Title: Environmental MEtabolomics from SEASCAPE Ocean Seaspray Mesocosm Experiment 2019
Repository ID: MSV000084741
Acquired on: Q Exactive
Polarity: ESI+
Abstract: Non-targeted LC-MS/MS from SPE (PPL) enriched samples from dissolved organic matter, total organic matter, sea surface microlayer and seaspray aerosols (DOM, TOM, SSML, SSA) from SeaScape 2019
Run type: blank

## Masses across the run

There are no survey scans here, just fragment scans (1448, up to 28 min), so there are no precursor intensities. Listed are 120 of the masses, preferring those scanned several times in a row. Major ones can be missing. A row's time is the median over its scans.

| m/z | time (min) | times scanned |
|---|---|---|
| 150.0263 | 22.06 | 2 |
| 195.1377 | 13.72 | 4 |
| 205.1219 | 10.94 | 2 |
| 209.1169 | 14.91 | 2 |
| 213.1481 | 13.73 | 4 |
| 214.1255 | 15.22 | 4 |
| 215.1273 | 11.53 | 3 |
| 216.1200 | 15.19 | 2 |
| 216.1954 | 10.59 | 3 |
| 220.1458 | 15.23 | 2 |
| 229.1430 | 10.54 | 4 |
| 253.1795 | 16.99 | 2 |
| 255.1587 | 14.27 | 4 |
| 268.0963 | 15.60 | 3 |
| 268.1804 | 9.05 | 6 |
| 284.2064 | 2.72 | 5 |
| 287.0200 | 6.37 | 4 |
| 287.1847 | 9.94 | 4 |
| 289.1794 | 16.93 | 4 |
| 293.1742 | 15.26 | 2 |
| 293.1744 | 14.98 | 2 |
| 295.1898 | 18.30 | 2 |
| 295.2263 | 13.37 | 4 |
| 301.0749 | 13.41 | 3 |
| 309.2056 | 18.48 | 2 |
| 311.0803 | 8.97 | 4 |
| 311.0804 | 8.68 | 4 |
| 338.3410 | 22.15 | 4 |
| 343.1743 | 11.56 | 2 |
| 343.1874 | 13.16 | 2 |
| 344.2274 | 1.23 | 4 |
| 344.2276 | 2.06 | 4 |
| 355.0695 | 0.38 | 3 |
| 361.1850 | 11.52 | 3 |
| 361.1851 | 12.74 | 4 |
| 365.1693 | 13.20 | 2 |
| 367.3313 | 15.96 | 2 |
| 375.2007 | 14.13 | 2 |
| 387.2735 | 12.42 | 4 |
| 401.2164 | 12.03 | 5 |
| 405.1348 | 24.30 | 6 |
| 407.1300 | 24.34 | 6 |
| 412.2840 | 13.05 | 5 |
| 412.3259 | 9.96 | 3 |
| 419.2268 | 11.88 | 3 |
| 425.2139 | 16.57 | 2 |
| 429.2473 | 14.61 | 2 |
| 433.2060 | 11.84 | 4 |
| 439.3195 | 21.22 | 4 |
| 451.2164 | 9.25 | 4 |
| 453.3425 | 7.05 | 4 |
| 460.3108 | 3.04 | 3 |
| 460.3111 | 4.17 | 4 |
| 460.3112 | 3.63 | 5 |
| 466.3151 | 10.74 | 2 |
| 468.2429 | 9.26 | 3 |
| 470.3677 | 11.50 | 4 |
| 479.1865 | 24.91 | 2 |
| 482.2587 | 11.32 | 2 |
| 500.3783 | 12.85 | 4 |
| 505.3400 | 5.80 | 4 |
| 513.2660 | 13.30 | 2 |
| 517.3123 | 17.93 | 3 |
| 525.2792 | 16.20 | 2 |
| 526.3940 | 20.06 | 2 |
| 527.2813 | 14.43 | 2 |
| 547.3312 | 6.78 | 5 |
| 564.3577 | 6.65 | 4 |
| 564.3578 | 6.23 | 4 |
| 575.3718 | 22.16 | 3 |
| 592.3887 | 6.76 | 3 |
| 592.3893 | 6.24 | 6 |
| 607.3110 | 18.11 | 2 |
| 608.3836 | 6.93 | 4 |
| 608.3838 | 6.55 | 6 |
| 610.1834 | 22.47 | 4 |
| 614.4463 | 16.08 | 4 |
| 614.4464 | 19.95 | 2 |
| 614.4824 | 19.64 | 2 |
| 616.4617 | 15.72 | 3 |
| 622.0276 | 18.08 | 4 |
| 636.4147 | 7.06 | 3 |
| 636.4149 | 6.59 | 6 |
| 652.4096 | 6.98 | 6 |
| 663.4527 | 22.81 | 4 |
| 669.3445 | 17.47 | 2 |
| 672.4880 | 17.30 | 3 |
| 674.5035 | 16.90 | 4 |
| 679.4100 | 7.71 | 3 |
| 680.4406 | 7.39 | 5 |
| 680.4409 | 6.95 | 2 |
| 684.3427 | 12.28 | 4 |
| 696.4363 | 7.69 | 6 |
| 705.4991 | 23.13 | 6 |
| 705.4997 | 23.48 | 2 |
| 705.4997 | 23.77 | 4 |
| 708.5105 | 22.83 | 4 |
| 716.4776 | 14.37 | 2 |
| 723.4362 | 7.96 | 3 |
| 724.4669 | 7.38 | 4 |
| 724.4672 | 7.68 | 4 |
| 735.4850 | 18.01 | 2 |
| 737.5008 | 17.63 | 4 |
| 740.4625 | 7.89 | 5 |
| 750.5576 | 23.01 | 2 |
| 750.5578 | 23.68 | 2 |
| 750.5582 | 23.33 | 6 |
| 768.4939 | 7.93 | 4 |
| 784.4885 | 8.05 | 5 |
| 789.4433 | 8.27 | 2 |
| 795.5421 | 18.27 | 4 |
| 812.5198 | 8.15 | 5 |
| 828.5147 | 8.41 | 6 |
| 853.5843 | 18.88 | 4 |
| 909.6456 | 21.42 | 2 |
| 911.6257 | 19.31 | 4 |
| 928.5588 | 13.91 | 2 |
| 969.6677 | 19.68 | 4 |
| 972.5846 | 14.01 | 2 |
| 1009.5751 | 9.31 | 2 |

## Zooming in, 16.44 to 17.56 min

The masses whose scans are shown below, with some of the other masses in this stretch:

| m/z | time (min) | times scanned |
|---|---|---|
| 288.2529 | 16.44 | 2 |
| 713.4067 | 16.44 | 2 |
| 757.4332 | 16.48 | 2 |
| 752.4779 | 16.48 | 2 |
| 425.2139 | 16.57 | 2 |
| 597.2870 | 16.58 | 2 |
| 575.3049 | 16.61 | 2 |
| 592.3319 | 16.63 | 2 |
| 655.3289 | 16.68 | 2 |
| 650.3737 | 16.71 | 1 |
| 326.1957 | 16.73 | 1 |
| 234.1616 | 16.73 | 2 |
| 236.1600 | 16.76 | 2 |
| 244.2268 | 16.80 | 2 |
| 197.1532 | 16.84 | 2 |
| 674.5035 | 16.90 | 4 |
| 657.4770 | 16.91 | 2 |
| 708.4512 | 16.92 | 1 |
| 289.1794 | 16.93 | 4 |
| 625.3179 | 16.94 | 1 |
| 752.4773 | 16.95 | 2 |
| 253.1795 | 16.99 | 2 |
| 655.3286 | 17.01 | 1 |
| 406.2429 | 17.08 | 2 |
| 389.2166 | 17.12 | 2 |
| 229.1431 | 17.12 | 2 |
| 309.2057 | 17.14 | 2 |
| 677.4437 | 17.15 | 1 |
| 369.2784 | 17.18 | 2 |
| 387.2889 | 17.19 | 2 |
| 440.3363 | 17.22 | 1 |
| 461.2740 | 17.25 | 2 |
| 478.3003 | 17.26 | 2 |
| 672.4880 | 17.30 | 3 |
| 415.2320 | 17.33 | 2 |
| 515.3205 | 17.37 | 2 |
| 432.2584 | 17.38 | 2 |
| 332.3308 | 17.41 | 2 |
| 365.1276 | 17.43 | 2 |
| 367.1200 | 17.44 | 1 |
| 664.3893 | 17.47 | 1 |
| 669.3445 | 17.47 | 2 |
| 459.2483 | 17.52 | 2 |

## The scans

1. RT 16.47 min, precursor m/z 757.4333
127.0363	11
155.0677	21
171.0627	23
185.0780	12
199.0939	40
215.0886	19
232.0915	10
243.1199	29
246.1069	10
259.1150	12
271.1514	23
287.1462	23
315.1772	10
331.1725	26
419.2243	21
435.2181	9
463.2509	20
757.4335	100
Tentative formulas, best first: C37H66NaO14+, score 0.10. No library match.

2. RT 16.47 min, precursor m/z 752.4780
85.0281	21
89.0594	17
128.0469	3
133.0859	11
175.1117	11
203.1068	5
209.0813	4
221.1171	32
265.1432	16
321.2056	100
Fragments with one fitting formula: 133.0859 C6H13O3+, 89.0594 C4H9O2+, 85.0281 C4H5O2+. No confident formula. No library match.

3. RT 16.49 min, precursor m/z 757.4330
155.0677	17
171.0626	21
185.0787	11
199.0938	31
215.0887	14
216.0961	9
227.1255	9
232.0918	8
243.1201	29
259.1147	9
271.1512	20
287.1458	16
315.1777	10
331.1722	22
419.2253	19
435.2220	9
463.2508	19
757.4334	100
Tentative formulas, best first: C37H66NaO14+, score 0.11. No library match.

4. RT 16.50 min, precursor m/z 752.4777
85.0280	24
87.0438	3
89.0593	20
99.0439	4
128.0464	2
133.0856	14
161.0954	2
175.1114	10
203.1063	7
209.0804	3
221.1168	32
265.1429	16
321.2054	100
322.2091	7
Tentative formulas, best first: C37H70NO14+, score 0.65. The first would be C37H66O14 as [M+NH4]+. If C37H70NO14+: peaks explained: 321.2054 C19H29O4+, 265.1429 C15H21O4+, 221.1168 C13H17O3+, 203.1063 C13H15O2+, 175.1114 C12H15O+, 133.0856 C6H13O3+, 89.0593 C4H9O2+, 85.0280 C4H5O2+. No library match.

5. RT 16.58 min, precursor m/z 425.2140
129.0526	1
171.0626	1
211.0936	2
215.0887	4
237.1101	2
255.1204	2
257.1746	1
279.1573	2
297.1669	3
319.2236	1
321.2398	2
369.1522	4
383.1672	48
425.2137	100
Ion C20H34NaO8+, likely [M+Na]+ of C20H34O8; structure open.
Assigned peaks:
  m/z 425.2137 C20H34NaO8+ (precursor)
  m/z 383.1672 C17H28NaO8+ loss of C3H6
  m/z 369.1522 C16H26NaO8+ loss of C4H8
  m/z 297.1669 C14H26NaO5+ loss of C6H8O3
  m/z 255.1204 C11H20NaO5+ loss of C9H14O3
  m/z 237.1101 C11H18NaO4+ loss of C9H16O4
  m/z 215.0887 C8H16NaO5+
  m/z 211.0936 C9H16NaO4+

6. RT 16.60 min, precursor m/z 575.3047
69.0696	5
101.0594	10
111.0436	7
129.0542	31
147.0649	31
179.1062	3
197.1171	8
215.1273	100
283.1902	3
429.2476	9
Ion C28H47O12+, likely [M+H]+ of C28H46O12; structure open.
Assigned peaks:
  m/z 429.2476 C22H37O8+ loss of C6H10O4
  m/z 215.1273 C11H19O4+
  m/z 197.1171 C11H17O3+
  m/z 147.0649 C6H11O4+
  m/z 129.0542 C6H9O3+
  m/z 111.0436 C6H7O2+
  m/z 101.0594 C5H9O2+
  m/z 69.0696 C5H9+
Structure candidates for C28H46O12 [M+H]+, most likely first:
  CC(C)(COC(=O)CCCCC(=O)O)COC(=O)CCCCC(=O)OCC(C)(C)COC(=O)CCCCC(=O)O (in silico) 22%
  other 78%

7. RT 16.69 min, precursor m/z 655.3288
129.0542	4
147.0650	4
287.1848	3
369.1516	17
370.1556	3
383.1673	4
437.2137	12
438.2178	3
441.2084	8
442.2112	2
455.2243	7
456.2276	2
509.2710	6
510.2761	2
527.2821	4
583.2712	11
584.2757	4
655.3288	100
Ion C31H52NaO13+, likely [M+Na]+ of C31H52O13; structure open.
Assigned peaks:
  m/z 655.3288 C31H52NaO13+ (precursor)
  m/z 583.2712 C27H44NaO12+ loss of C4H8O
  m/z 527.2821 C25H44NaO10+ loss of C6H8O3
  m/z 509.2710 C25H42NaO9+ loss of C6H10O4
  m/z 455.2243 C21H36NaO9+
  m/z 441.2084 C20H34NaO9+
  m/z 437.2137 C21H34NaO8+
  m/z 383.1673 C17H28NaO8+
  m/z 369.1516 C16H26NaO8+
  m/z 287.1848 C15H27O5+
  m/z 147.0650 C6H11O4+
  m/z 129.0542 C6H9O3+

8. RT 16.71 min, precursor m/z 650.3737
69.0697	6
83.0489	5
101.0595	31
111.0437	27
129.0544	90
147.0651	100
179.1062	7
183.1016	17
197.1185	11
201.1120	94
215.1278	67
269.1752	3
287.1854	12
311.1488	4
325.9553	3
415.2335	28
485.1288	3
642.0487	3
Appears at about the same time as scan 7, and together they fit one molecule, C31H52O13, as [M+Na]+ there and [M+NH4]+ here. That would make the ion C31H56NO13+.
Assigned peaks:
  m/z 311.1488 C16H23O6+
  m/z 287.1854 C15H27O5+
  m/z 215.1278 C11H19O4+
  m/z 201.1120 C10H17O4+
  m/z 183.1016 C10H15O3+
  m/z 179.1062 C11H15O2+
  m/z 147.0651 C6H11O4+
  m/z 129.0544 C6H9O3+
  m/z 111.0437 C6H7O2+
  m/z 101.0595 C5H9O2+
  m/z 83.0489 C5H7O+
  m/z 69.0697 C5H9+

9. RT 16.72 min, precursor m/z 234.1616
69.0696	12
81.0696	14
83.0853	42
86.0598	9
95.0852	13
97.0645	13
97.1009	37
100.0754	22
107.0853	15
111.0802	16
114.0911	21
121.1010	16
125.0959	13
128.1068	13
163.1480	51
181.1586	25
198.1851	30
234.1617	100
Ion formula probably C12H25ClNO+.
Assigned peaks:
  m/z 234.1617 C12H25ClNO+ (precursor)
  m/z 198.1851 C12H24NO+ loss of HCl
  m/z 128.1068 C7H14NO+ loss of C5H11Cl
  m/z 125.0959 C8H13O+
  m/z 121.1010 C9H13+
  m/z 114.0911 C6H12NO+ loss of C6H13Cl
  m/z 111.0802 C7H11O+
  m/z 107.0853 C8H11+
  m/z 100.0754 C5H10NO+ loss of C7H15Cl
  m/z 97.1009 C7H13+ loss of C5H12ClNO
  m/z 97.0645 C6H9O+
  m/z 95.0852 C7H11+
  m/z 86.0598 C4H8NO+ loss of C8H17Cl
  m/z 83.0853 C6H11+ loss of C6H14ClNO
  m/z 81.0696 C6H9+
  m/z 69.0696 C5H9+ loss of C7H16ClNO

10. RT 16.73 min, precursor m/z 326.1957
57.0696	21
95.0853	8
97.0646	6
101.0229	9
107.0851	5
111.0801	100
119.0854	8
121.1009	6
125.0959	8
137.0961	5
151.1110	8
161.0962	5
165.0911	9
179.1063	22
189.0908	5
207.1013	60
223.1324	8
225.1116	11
Ion C17H28NO5+, likely [M+NH4]+ of C17H24O5; structure open.
Assigned peaks:
  m/z 225.1116 C12H17O4+ loss of C5H11NO
  m/z 223.1324 C13H19O3+ loss of C4H9NO2
  m/z 207.1013 C12H15O3+ loss of C5H13NO2
  m/z 179.1063 C11H15O2+ loss of C6H13NO3
  m/z 165.0911 C10H13O2+ loss of C7H15NO3
  m/z 161.0962 C11H13O+ loss of C6H15NO4
  m/z 151.1110 C10H15O+ loss of C7H13NO4
  m/z 137.0961 C9H13O+ loss of C8H15NO4
  m/z 125.0959 C8H13O+
  m/z 121.1009 C9H13+
  m/z 119.0854 C9H11+
  m/z 111.0801 C7H11O+
  m/z 107.0851 C8H11+
  m/z 101.0229 C4H5O3+
  m/z 97.0646 C6H9O+
  m/z 95.0853 C7H11+
  m/z 57.0696 C4H9+

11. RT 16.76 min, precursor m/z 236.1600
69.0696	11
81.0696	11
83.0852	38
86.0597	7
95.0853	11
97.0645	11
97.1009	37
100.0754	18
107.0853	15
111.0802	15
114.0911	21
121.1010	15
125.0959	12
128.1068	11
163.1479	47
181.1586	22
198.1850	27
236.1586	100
Fragments with one fitting formula: 163.1479 C12H19+, 128.1068 C7H14NO+, 125.0959 C8H13O+, 114.0911 C6H12NO+, 111.0802 C7H11O+, 100.0754 C5H10NO+, 97.1009 C7H13+, 97.0645 C6H9O+, 95.0853 C7H11+, 86.0597 C4H8NO+, 83.0852 C6H11+, 81.0696 C6H9+, 69.0696 C5H9+. No confident formula. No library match.

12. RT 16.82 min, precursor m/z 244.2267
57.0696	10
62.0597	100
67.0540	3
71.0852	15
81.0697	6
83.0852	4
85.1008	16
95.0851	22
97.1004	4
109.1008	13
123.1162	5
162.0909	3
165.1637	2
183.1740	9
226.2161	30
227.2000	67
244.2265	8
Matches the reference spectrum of N-lauroylethanolamine. Formula C14H29NO2, ion [M+H]+, structure CCCCCCCCCCCC(=O)NCCO. Chain isomers are possible. Class: Organic nitrogen compounds / Organonitrogen compounds.
Assigned peaks:
  m/z 244.2265 C14H30NO2+ (precursor)
  m/z 227.2000 C14H27O2+ loss of NH3
  m/z 226.2161 C14H28NO+ loss of H2O
  m/z 183.1740 C12H23O+ loss of C2H7NO
  m/z 123.1162 C9H15+
  m/z 109.1008 C8H13+
  m/z 97.1004 C7H13+ loss of C7H17NO2
  m/z 95.0851 C7H11+
  m/z 85.1008 C6H13+ loss of C8H17NO2
  m/z 83.0852 C6H11+ loss of C8H19NO2
  m/z 81.0697 C6H9+
  m/z 71.0852 C5H11+ loss of C9H19NO2
  m/z 67.0540 C5H7+
  m/z 62.0597 C2H8NO+ loss of C12H22O
  m/z 57.0696 C4H9+ loss of C10H21NO2

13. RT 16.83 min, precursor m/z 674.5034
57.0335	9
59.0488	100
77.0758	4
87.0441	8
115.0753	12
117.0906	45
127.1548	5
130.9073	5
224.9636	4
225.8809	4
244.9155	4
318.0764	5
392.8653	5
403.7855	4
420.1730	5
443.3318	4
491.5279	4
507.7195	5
Likely PPG (11), CC(O)COC(C)COC(C)COC(C)COC(C)COC(C)COC(C)COC(C)COC(C)COC(C)COC(C)CO (C33H68O12, [M+NH4]+). Class: Organooxygen compounds.
Assigned peaks:
  m/z 117.0906 C6H13O2+
  m/z 115.0753 C6H11O2+
  m/z 87.0441 C4H7O2+
  m/z 59.0488 C3H7O+
  m/z 57.0335 C3H5O+
Structure candidates for C33H68O12 [M+NH4]+, most likely first:
  PPG (11), CC(O)COC(C)COC(C)COC(C)COC(C)COC(C)COC(C)COC(C)COC(C)COC(C)COC(C)CO 89%
  other 11%

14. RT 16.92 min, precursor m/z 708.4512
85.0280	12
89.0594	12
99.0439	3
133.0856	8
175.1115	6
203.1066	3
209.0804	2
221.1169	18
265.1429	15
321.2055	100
Fragments with one fitting formula: 133.0856 C6H13O3+, 89.0594 C4H9O2+, 85.0280 C4H5O2+. No confident formula. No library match.

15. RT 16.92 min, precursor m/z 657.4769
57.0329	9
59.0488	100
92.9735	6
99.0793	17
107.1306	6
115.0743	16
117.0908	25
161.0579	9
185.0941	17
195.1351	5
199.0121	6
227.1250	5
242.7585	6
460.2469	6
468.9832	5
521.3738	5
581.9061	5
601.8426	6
Comes out with scan 13, and the two masses fit one molecule, C33H68O12, as [M+NH4]+ there and [M+H]+ here. Likely PPG (11), CC(O)COC(C)COC(C)COC(C)COC(C)COC(C)COC(C)COC(C)COC(C)COC(C)COC(C)CO (C33H68O12, [M+H]+). Class: Organooxygen compounds. A better scan would help confirm this.
Assigned peaks:
  m/z 117.0908 C6H13O2+
  m/z 115.0743 C6H11O2+
  m/z 99.0793 C6H11O+
  m/z 59.0488 C3H7O+
  m/z 57.0329 C3H5O+
Structure candidates for C33H68O12 [M+H]+, most likely first:
  PPG (11), CC(O)COC(C)COC(C)COC(C)COC(C)COC(C)COC(C)COC(C)COC(C)COC(C)COC(C)CO 81%
  other 19%

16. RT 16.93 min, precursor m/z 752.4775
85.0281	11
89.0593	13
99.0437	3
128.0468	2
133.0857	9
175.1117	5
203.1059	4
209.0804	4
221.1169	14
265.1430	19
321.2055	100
Fragments with one fitting formula: 133.0857 C6H13O3+, 89.0593 C4H9O2+, 85.0281 C4H5O2+. No confident formula. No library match.

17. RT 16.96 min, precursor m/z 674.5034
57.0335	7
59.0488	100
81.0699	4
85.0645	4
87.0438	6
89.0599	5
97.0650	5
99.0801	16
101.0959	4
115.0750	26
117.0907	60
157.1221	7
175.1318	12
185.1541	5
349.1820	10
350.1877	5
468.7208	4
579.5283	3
Likely PPG (11), CC(O)COC(C)COC(C)COC(C)COC(C)COC(C)COC(C)COC(C)COC(C)COC(C)COC(C)CO (C33H68O12, [M+NH4]+). Class: Organooxygen compounds.
Assigned peaks:
  m/z 185.1541 C11H21O2+
  m/z 175.1318 C9H19O3+
  m/z 157.1221 C9H17O2+
  m/z 117.0907 C6H13O2+
  m/z 115.0750 C6H11O2+
  m/z 99.0801 C6H11O+
  m/z 97.0650 C6H9O+
  m/z 89.0599 C4H9O2+ (*COC(C)CO)
  m/z 87.0438 C4H7O2+
  m/z 59.0488 C3H7O+
  m/z 57.0335 C3H5O+
Structure candidates for C33H68O12 [M+NH4]+, most likely first:
  PPG (11), CC(O)COC(C)COC(C)COC(C)COC(C)COC(C)COC(C)COC(C)COC(C)COC(C)COC(C)CO 90%
  other 10%

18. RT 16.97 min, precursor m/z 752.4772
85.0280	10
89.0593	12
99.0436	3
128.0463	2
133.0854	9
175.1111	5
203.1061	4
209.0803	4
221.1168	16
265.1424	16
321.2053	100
Tentative formulas, best first: C37H70NO14+, score 0.67. The first would be C37H66O14 as [M+NH4]+. If C37H70NO14+: assigned ions: 321.2053 C19H29O4+, 265.1424 C15H21O4+, 221.1168 C13H17O3+, 175.1111 C12H15O+, 133.0854 C6H13O3+, 89.0593 C4H9O2+, 85.0280 C4H5O2+. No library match.

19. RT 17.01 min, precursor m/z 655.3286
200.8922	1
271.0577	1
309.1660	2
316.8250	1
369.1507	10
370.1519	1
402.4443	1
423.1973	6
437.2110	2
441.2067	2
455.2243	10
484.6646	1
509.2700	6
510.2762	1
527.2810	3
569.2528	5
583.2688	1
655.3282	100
Ion formula probably C31H52NaO13+.
Assigned peaks:
  m/z 655.3282 C31H52NaO13+ (precursor)
  m/z 527.2810 C25H44NaO10+ loss of C6H8O3
  m/z 509.2700 C25H42NaO9+ loss of C6H10O4
  m/z 455.2243 C21H36NaO9+
  m/z 423.1973 C20H32NaO8+
  m/z 369.1507 C16H26NaO8+
  m/z 309.1660 C15H26NaO5+

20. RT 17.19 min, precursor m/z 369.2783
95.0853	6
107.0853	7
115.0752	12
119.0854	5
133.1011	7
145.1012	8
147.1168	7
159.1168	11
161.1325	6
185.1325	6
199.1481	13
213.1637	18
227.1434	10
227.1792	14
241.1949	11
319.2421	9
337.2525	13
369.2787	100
Ion formula C25H37O2+; adduct and structure open. Class: Steroids and steroid derivatives.
Assigned peaks:
  m/z 369.2787 C25H37O2+ (precursor)
  m/z 337.2525 C24H33O+ loss of CH4O
  m/z 319.2421 C24H31+
  m/z 241.1949 C18H25+ loss of C7H12O2
  m/z 227.1792 C17H23+ loss of C8H14O2
  m/z 227.1434 C16H19O+ loss of C9H18O
  m/z 213.1637 C16H21+ loss of C9H16O2
  m/z 199.1481 C15H19+ loss of C10H18O2
  m/z 185.1325 C14H17+ loss of C11H20O2
  m/z 161.1325 C12H17+
  m/z 159.1168 C12H15+
  m/z 147.1168 C11H15+
  m/z 145.1012 C11H13+
  m/z 133.1011 C10H13+
  m/z 119.0854 C9H11+
  m/z 115.0752 C6H11O2+
  m/z 107.0853 C8H11+
  m/z 95.0853 C7H11+

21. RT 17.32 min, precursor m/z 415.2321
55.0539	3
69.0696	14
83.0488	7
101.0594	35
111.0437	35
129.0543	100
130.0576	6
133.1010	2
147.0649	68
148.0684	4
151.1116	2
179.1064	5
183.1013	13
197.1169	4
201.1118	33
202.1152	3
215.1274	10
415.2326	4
Ion C21H35O8+, likely [M+H]+ of C21H34O8; structure open.
Assigned peaks:
  m/z 415.2326 C21H35O8+ (precursor)
  m/z 215.1274 C11H19O4+
  m/z 201.1118 C10H17O4+
  m/z 197.1169 C11H17O3+
  m/z 183.1013 C10H15O3+
  m/z 179.1064 C11H15O2+
  m/z 147.0649 C6H11O4+
  m/z 129.0543 C6H9O3+
  m/z 111.0437 C6H7O2+
  m/z 101.0594 C5H9O2+
  m/z 83.0488 C5H7O+
  m/z 69.0696 C5H9+

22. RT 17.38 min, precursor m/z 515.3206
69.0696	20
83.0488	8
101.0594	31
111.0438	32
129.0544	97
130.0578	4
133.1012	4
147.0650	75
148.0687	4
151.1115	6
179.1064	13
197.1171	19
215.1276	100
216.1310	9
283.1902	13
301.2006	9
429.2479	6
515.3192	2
Tentative formulas, best first: C27H47O9+, score 0.84. If C27H47O9+: fragment formulas: 429.2479 C22H37O8+, 301.2006 C16H29O5+, 283.1902 C16H27O4+, 215.1276 C11H19O4+, 197.1171 C11H17O3+, 179.1064 C11H15O2+, 151.1115 C10H15O+, 147.0650 C6H11O4+, 129.0544 C6H9O3+, 111.0438 C6H7O2+, 101.0594 C5H9O2+, 83.0488 C5H7O+, 69.0696 C5H9+. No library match.

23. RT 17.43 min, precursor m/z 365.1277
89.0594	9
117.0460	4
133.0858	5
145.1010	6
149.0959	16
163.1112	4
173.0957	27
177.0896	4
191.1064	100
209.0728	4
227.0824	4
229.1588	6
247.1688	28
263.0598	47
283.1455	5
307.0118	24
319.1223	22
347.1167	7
Mass differences fit CH2O2 to 319.1223. Fragments with one fitting formula: 149.0959 C10H13O+, 145.1010 C11H13+, 89.0594 C4H9O2+. Tentative formulas, best first: C17H27Cl2O4+, score 0.16. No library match.

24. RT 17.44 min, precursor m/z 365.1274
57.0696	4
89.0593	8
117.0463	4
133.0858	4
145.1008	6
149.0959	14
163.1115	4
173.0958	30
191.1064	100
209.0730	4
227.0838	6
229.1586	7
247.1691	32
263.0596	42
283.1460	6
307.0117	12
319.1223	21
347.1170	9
Mass differences fit CH2O2 to 319.1223. Fragments with one fitting formula: 149.0959 C10H13O+, 145.1008 C11H13+, 89.0593 C4H9O2+. No confident formula. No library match.

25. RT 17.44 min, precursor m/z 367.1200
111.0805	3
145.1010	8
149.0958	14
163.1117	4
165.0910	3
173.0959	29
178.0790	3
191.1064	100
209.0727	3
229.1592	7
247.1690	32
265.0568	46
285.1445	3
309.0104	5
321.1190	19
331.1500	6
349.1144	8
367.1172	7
Fragments with one fitting formula: 149.0958 C10H13O+, 145.1010 C11H13+. No confident formula. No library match.

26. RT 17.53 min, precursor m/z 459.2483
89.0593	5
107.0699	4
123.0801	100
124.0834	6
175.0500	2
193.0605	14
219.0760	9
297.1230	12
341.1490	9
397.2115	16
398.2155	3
Ion C25H35N2O6+, likely [M+H]+ of C25H34N2O6; structure open.
Assigned peaks:
  m/z 397.2115 C23H29N2O4+ loss of C2H6O2
  m/z 341.1490 C19H21N2O4+ loss of C6H14O2
  m/z 297.1230 C17H17N2O3+ loss of C8H18O3
  m/z 219.0760 C11H11N2O3+
  m/z 193.0605 C9H9N2O3+
  m/z 123.0801 C8H11O+
  m/z 107.0699 C4H11O3+

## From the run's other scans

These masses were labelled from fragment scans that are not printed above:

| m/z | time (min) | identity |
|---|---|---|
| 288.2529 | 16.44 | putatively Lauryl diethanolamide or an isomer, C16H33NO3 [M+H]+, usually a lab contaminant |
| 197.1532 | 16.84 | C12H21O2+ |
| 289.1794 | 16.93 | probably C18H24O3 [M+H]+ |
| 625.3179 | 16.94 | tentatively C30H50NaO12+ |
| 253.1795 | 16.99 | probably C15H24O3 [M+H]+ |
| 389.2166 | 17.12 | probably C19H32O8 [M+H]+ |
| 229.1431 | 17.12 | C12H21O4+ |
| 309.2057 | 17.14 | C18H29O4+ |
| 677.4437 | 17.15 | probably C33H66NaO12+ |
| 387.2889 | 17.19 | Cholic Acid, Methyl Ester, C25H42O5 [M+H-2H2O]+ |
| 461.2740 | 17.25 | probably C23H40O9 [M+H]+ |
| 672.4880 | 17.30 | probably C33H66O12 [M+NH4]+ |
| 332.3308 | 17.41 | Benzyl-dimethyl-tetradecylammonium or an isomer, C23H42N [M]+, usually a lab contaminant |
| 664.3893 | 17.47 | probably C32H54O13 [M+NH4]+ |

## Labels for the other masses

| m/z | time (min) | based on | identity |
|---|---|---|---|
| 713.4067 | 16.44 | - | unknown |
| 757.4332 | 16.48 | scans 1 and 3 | unknown |
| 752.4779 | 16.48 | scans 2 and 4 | unknown |
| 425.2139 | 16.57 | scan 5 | probably C20H34O8 [M+Na]+ |
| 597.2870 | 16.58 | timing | probably [M+Na]+ of the molecule that gives 575.3049 (C28H46O12) |
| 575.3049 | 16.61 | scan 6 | probably C28H46O12 [M+H]+ |
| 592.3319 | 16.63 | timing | probably [M+NH4]+ of the molecule that gives 575.3049 (C28H46O12) |
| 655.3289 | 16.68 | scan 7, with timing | probably [M+Na]+ of the molecule that gives 650.3737 (C31H52O13) |
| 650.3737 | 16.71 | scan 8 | probably C31H52O13 [M+NH4]+ |
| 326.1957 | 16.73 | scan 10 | probably C17H24O5 [M+NH4]+ |
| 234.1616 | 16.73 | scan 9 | tentatively C12H25ClNO+ |
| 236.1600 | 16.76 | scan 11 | unknown |
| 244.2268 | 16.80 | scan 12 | putatively N-lauroylethanolamine or an isomer, C14H29NO2 [M+H]+ |
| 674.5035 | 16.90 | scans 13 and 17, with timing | probably [M+NH4]+ of the molecule that gives 657.4770 (likely PPG (11)), usually a lab contaminant |
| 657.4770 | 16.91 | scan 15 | likely PPG (11), C33H68O12 [M+H]+, usually a lab contaminant |
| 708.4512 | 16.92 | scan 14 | unknown |
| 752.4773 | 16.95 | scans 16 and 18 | unknown |
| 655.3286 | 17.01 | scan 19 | tentatively C31H52NaO13+ |
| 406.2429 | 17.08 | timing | probably [M+NH4]+ of the molecule that gives 389.2166 (C19H32O8) |
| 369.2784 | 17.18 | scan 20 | C25H37O2+ |
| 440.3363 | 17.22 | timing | probably [M+NH4]+ of the molecule that gives 387.2889 (Cholic Acid, Methyl Ester) |
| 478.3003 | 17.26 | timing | probably [M+NH4]+ of the molecule that gives 461.2740 (C23H40O9) |
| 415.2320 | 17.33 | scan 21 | probably C21H34O8 [M+H]+ |
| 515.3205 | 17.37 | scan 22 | unknown |
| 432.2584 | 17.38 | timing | probably [M+NH4]+ of the molecule that gives 415.2320 (C21H34O8) |
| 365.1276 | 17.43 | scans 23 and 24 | unknown |
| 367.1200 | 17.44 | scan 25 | unknown |
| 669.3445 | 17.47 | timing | probably [M+Na]+ of the molecule that gives 664.3893 (C32H54O13) |
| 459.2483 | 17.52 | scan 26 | probably C25H34N2O6 [M+H]+ |

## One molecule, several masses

- At 16.61 min, 3 masses probably come from one molecule, C28H46O12: 575.3049 [M+H]+, 597.2870 [M+Na]+ and 592.3319 [M+NH4]+.
- At 16.71 min, 2 masses probably come from one molecule, C31H52O13: 650.3737 [M+NH4]+ and 655.3289 [M+Na]+.
- At 16.91 min, 2 masses probably come from one molecule, likely PPG (11) (C33H68O12), usually a lab contaminant: 657.4770 [M+H]+ and 674.5035 [M+NH4]+.
- At 17.12 min, 2 masses probably come from one molecule, C19H32O8: 389.2166 [M+H]+ and 406.2429 [M+NH4]+.
- At 17.19 min, 2 masses probably come from one molecule, Cholic Acid, Methyl Ester (C25H42O5): 387.2889 [M+H-2H2O]+ and 440.3363 [M+NH4]+.
- At 17.25 min, 2 masses probably come from one molecule, C23H40O9: 461.2740 [M+H]+ and 478.3003 [M+NH4]+.
- At 17.33 min, 2 masses probably come from one molecule, C21H34O8: 415.2320 [M+H]+ and 432.2584 [M+NH4]+.
- At 17.47 min, 2 masses probably come from one molecule, C32H54O13: 664.3893 [M+NH4]+ and 669.3445 [M+Na]+.